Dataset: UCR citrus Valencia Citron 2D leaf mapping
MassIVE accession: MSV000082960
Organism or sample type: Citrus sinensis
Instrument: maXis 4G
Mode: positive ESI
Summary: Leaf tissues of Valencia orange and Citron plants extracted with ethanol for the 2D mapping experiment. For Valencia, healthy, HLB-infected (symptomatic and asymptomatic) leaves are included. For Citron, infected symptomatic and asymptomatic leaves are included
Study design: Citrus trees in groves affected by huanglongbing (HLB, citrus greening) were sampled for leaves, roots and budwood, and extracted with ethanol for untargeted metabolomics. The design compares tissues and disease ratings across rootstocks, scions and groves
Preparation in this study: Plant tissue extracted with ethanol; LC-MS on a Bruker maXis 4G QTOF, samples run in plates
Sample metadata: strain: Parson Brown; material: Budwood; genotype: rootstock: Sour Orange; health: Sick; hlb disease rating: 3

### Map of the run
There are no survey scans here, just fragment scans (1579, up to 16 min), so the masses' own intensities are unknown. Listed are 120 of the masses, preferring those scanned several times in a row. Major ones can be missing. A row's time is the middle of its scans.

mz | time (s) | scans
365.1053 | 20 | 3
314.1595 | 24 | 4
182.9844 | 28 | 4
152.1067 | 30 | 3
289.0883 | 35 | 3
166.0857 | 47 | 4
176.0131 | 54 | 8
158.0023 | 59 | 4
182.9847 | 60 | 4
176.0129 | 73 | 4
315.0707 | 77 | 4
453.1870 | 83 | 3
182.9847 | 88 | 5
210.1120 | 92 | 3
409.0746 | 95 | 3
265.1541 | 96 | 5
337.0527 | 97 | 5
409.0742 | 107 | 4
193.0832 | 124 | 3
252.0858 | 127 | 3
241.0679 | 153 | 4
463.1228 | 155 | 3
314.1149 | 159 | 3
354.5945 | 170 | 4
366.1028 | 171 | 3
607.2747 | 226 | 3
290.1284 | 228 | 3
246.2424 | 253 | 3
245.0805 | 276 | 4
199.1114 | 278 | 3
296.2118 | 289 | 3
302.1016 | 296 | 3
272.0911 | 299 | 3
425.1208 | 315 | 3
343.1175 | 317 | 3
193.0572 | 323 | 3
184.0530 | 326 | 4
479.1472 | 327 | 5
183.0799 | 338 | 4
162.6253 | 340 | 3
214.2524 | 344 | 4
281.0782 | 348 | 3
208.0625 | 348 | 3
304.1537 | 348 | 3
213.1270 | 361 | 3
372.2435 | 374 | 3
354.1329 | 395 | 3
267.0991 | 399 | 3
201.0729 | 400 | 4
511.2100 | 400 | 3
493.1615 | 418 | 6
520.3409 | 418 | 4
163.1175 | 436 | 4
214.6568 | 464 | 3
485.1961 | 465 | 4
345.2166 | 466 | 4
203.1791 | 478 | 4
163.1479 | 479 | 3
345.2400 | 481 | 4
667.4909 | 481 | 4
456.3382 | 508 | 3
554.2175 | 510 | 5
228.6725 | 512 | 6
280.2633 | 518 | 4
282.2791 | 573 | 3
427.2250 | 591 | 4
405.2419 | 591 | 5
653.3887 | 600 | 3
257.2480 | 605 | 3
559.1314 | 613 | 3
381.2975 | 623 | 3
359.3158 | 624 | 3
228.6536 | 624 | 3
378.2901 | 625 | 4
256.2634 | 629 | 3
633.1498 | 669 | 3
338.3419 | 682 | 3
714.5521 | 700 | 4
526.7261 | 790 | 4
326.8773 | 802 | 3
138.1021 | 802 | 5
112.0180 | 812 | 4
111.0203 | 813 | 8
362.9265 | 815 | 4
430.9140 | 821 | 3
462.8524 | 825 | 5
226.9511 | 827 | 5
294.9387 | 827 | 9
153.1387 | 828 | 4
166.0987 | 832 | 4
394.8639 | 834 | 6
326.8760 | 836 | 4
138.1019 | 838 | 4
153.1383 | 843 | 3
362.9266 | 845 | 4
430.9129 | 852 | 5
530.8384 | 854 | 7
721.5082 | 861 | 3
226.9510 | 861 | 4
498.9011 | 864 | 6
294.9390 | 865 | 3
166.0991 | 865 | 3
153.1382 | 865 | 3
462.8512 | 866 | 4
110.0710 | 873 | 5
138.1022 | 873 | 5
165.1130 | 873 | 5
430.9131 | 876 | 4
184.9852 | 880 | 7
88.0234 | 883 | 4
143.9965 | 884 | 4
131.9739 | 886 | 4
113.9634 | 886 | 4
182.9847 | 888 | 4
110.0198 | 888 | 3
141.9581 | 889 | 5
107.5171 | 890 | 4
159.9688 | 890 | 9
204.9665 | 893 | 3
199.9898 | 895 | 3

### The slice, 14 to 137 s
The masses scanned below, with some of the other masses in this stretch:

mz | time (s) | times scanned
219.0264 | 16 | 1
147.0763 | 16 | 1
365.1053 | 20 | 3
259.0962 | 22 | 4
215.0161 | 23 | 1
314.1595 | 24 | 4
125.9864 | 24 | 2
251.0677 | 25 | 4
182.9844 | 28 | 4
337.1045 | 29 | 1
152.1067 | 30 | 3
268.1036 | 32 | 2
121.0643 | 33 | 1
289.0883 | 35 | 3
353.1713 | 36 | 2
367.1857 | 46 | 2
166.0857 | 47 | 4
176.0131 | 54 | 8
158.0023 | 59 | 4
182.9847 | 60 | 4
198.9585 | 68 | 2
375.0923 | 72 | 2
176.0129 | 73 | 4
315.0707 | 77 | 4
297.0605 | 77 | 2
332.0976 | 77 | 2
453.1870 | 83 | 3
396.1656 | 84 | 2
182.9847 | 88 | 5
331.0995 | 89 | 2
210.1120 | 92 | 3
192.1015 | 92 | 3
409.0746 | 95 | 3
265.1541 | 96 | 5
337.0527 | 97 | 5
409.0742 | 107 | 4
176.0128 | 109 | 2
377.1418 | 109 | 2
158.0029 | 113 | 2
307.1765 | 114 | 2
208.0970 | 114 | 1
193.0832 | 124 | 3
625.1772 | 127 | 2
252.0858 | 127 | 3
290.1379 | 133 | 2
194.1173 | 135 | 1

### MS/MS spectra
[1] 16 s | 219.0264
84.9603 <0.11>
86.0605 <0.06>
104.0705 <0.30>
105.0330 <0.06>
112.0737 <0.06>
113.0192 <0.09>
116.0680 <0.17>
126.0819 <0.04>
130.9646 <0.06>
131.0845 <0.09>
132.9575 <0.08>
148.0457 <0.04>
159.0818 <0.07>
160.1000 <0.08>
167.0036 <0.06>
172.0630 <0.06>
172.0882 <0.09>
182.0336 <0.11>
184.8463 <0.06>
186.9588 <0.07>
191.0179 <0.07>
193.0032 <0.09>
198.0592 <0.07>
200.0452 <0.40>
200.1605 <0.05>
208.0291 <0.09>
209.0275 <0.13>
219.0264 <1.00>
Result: Small ions: 86.0605 C4H8NO+. No formula scored well. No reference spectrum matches.

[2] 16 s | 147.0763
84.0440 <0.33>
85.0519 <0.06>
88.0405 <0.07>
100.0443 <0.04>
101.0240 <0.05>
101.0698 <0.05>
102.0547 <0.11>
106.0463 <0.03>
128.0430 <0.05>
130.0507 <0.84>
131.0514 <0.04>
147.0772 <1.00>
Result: [M+H]+ of C5H10N2O3, probably Glutamine, NC(=O)CCC(N)C(=O)O. Confidence 0.83. Likely class: Carboxylic acids and derivatives. This scan alone may not settle the call.
Peaks:
  m/z 84.0440 C4H6NO+
  m/z 101.0240 C4H5O3+
  m/z 101.0698 C4H9N2O+
  m/z 102.0547 C4H8NO2+
  m/z 130.0507 C5H8NO3+
  m/z 147.0772 C5H11N2O3+ (precursor)
Structure candidates for C5H10N2O3 [M+H]+, most likely first:
  Glutamine, NC(=O)CCC(N)C(=O)O, p=83%
  none of these, p=17%

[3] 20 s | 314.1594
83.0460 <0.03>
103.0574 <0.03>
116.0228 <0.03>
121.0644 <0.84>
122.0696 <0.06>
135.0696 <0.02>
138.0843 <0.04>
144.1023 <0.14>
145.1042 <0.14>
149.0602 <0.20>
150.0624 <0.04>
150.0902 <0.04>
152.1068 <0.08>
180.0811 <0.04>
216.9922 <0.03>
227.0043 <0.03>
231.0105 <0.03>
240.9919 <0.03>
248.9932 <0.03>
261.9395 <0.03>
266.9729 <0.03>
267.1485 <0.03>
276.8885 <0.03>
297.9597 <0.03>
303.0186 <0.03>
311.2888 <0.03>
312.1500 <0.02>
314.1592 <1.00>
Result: Best ion formula, uncertain: C15H24NO6+. This scan alone may not settle the call. Confidence 0.76.
Peaks:
  m/z 121.0644 C8H9O+
  m/z 144.1023 C7H14NO2+
  m/z 149.0602 C9H9O2+
  m/z 150.0902 C9H12NO+
  m/z 152.1068 C9H14NO+
  m/z 180.0811 C13H10N+
  m/z 314.1592 C15H24NO6+ (precursor)

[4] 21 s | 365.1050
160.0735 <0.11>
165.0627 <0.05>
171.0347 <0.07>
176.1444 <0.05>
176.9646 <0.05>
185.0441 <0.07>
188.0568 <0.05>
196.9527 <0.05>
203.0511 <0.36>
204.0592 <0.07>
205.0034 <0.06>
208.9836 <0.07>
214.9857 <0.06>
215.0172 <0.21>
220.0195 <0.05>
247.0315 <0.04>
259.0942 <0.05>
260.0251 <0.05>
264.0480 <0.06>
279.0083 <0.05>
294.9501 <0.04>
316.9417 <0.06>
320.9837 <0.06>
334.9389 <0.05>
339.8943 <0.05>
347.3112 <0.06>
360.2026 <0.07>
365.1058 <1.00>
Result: Best ion formula, uncertain: C12H22NaO11+.

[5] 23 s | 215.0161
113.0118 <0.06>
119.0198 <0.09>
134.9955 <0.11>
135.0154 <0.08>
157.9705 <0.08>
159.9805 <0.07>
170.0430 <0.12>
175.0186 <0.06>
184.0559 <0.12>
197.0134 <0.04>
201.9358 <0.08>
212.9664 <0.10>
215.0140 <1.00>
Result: The ion is C6H8NaO7+. This ion alone may not settle the call.

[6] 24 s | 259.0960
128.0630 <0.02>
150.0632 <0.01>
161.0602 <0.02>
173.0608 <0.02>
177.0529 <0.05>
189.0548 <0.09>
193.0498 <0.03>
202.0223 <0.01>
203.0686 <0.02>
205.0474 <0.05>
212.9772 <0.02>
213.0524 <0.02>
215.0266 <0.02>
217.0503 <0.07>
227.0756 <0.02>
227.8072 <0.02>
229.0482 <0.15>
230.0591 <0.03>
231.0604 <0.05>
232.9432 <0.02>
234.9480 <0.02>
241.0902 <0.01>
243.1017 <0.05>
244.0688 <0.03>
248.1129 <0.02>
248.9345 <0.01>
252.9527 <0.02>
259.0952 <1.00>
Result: Likely formula C15H14O4 ([M+H]+, ion C15H15O4+). Confidence 0.70.
Peaks:
  m/z 161.0602 C10H9O2+
  m/z 177.0529 C10H9O3+
  m/z 189.0548 C11H9O3+
  m/z 193.0498 C10H9O4+
  m/z 203.0686 C12H11O3+
  m/z 205.0474 C11H9O4+
  m/z 213.0524 C13H9O3+
  m/z 217.0503 C12H9O4+
  m/z 229.0482 C13H9O4+
  m/z 259.0952 C15H15O4+ (precursor)

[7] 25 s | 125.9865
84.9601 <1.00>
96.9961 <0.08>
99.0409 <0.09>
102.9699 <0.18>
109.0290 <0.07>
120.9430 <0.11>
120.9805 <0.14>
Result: Reads as calcium adduct ion (CaC3H4NO2+). Confidence 0.65.

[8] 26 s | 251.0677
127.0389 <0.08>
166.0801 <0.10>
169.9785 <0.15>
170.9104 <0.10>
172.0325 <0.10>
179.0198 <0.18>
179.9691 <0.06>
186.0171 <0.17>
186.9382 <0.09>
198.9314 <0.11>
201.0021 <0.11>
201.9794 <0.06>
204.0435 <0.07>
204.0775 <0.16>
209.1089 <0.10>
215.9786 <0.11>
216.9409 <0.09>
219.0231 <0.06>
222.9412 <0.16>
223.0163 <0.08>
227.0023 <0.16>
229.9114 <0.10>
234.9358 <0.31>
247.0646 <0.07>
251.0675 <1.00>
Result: The ion is C14H12NaO3+. This ion alone may not settle the call. Some main peaks are unassigned, so the spectrum may be mixed.

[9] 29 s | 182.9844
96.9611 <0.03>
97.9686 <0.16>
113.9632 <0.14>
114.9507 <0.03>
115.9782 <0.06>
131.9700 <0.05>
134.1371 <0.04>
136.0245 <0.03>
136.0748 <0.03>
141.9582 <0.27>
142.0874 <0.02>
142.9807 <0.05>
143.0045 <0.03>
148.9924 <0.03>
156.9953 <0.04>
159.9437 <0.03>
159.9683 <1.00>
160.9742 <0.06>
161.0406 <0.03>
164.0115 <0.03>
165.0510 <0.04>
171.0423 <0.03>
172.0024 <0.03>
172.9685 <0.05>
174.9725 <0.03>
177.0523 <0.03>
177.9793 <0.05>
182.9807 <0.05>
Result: Likely inorganic or metal-containing ion. Confidence 0.80.

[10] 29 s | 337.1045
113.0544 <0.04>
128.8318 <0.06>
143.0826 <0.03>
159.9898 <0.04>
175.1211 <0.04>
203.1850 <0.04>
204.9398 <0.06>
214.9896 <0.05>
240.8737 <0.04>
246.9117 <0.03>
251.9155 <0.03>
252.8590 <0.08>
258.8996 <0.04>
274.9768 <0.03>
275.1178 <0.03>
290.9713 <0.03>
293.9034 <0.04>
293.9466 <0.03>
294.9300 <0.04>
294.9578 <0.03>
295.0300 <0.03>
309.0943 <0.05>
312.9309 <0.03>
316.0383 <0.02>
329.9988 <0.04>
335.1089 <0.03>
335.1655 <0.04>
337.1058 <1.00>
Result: Best ion formula, uncertain: C16H21N2O2S2+. This scan alone may not settle the call.

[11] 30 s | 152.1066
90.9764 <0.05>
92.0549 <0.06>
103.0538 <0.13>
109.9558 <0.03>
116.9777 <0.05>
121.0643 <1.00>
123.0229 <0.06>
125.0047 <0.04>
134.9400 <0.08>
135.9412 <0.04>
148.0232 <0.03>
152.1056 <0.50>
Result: The ion is C9H14NO+. This scan alone may not settle the call. Confidence 0.98.
Peaks:
  m/z 103.0538 C8H7+
  m/z 121.0643 C8H9O+
  m/z 152.1056 C9H14NO+ (precursor)

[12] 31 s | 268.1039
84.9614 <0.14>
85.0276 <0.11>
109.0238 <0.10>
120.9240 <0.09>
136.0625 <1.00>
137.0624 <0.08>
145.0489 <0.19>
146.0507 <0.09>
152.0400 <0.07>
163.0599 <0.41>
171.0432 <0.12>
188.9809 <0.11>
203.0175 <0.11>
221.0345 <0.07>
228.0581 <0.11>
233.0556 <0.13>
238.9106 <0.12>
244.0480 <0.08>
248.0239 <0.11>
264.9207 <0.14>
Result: Likely formula C10H13N5O4 ([M+H]+, ion C10H14N5O4+). Confidence 0.79.
Peaks:
  m/z 85.0276 C4H5O2+
  m/z 163.0599 C7H7N4O+
Structure candidates for C10H13N5O4 [M+H]+, most likely first:
  Adenosine, Nc1ncnc2c1ncn2C1OC(CO)C(O)C1O, p=34%
  none of these, p=66%

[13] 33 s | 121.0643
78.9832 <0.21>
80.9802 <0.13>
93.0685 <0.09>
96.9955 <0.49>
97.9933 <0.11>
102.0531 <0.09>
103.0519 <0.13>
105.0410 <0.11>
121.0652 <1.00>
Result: The ion is C8H9O+. This scan alone may not settle the call.

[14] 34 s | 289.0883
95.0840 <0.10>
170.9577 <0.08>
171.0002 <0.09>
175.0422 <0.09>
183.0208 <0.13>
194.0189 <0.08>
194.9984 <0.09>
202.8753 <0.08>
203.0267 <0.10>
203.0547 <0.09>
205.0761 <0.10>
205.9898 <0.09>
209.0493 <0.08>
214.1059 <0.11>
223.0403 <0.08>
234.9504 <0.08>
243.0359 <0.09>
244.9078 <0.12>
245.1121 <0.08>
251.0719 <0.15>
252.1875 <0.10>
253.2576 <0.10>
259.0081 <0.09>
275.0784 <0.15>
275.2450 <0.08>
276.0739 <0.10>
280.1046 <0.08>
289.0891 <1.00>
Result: The ion is C10H18NaO8+. This scan alone may not settle the call.

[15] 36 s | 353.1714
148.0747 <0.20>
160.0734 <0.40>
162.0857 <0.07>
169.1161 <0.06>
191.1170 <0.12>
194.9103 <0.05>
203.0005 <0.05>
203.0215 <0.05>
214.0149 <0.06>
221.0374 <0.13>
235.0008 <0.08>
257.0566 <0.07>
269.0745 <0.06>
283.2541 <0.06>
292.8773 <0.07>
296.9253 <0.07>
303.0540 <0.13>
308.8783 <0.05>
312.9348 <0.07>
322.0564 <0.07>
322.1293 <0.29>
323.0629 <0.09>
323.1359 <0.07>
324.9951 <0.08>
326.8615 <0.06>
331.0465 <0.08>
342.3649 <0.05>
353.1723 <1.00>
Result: The ion is C17H25N2O6+. This scan alone may not settle the call.

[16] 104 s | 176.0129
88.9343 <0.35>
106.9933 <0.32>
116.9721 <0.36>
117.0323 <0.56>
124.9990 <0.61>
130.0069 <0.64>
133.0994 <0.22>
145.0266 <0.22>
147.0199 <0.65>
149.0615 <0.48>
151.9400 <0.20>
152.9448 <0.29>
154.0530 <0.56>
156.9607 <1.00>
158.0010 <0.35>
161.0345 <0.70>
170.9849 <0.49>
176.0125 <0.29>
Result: Mass differences fit H2O to 158.0010, CH2O2 to 130.0069. No formula scored well. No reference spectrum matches.

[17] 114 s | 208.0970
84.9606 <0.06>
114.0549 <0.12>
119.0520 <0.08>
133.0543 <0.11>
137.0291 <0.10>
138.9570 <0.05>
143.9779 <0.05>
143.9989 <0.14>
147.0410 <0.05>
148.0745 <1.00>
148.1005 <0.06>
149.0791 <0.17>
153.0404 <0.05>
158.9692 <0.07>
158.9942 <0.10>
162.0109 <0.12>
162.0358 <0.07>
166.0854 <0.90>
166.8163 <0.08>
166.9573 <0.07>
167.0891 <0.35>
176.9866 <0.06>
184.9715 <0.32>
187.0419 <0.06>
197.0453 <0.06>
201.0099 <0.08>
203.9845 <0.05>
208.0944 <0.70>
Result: Likely formula C11H13NO3 ([M+H]+, ion C11H14NO3+). Confidence 0.84.
Peaks:
  m/z 114.0549 C5H8NO2+
  m/z 148.0745 C9H10NO+
  m/z 166.0854 C9H12NO2+
  m/z 208.0944 C11H14NO3+ (precursor)

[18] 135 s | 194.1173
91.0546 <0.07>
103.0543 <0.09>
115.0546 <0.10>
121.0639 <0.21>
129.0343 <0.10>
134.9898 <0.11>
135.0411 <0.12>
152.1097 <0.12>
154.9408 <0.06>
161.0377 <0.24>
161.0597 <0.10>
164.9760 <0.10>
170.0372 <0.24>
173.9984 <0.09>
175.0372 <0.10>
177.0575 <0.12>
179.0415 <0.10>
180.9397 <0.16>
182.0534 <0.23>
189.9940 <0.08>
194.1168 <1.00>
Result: Best ion formula, uncertain: C11H16NO2+. The call may need more than this one scan. Some main peaks are unassigned, so the spectrum may be mixed.

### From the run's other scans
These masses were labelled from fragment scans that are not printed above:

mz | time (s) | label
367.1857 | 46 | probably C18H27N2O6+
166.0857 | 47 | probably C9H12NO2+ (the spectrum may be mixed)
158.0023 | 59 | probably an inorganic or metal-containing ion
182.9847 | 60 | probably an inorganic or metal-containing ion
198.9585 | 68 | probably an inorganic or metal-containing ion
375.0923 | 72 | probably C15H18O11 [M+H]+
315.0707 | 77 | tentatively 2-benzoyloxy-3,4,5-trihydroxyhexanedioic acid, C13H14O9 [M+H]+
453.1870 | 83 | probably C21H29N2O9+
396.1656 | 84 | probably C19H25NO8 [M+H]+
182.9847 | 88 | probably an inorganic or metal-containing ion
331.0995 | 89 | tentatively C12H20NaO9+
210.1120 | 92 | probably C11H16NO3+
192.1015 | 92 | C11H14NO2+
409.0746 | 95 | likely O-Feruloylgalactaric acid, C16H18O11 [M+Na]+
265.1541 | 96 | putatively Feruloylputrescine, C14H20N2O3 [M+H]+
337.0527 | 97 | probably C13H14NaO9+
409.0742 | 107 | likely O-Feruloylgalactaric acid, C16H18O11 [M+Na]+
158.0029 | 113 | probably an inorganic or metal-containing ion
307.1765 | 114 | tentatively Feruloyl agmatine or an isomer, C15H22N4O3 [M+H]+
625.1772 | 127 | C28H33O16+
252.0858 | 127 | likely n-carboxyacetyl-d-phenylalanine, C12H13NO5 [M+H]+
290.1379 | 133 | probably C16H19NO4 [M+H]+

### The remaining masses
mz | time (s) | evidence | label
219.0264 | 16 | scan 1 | unknown
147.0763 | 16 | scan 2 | likely Glutamine, C5H10N2O3 [M+H]+
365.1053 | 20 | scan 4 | tentatively C12H22NaO11+
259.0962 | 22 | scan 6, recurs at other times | probably C15H14O4 [M+H]+ (perhaps background, or a peak's tail)
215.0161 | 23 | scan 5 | probably C6H8NaO7+
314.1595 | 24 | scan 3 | tentatively C15H24NO6+
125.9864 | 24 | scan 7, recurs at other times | probably a calcium adduct ion (perhaps background, or a peak's tail)
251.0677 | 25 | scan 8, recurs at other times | probably C14H12NaO3+ (the spectrum may be mixed) (perhaps background, or a peak's tail)
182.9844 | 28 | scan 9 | probably an inorganic or metal-containing ion
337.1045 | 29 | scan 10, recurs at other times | tentatively C16H21N2O2S2+ (perhaps background, or a peak's tail)
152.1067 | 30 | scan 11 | probably C9H14NO+
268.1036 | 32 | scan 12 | probably C10H13N5O4 [M+H]+
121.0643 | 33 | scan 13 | probably C8H9O+
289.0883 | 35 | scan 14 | probably C10H18NaO8+
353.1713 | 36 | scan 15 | probably C17H25N2O6+
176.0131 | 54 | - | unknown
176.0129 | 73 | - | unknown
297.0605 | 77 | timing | probably [M+H-H2O]+ of the molecule that gives 315.0707 (C13H14O9)
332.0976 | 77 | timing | probably [M+NH4]+ of the molecule that gives 315.0707 (C13H14O9)
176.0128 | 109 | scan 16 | unknown
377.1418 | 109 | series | probably a PEG-type polymer or detergent, in a series with steps of C2H4O
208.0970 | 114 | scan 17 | probably C11H13NO3 [M+H]+
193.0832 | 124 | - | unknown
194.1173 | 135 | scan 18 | tentatively C11H16NO2+ (the spectrum may be mixed)

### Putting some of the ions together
- At 77 s, 3 masses probably come from one molecule, tentatively 2-benzoyloxy-3,4,5-trihydroxyhexanedioic acid (C13H14O9): 315.0707 [M+H]+, 332.0976 [M+NH4]+ and 297.0605 [M+H-H2O]+.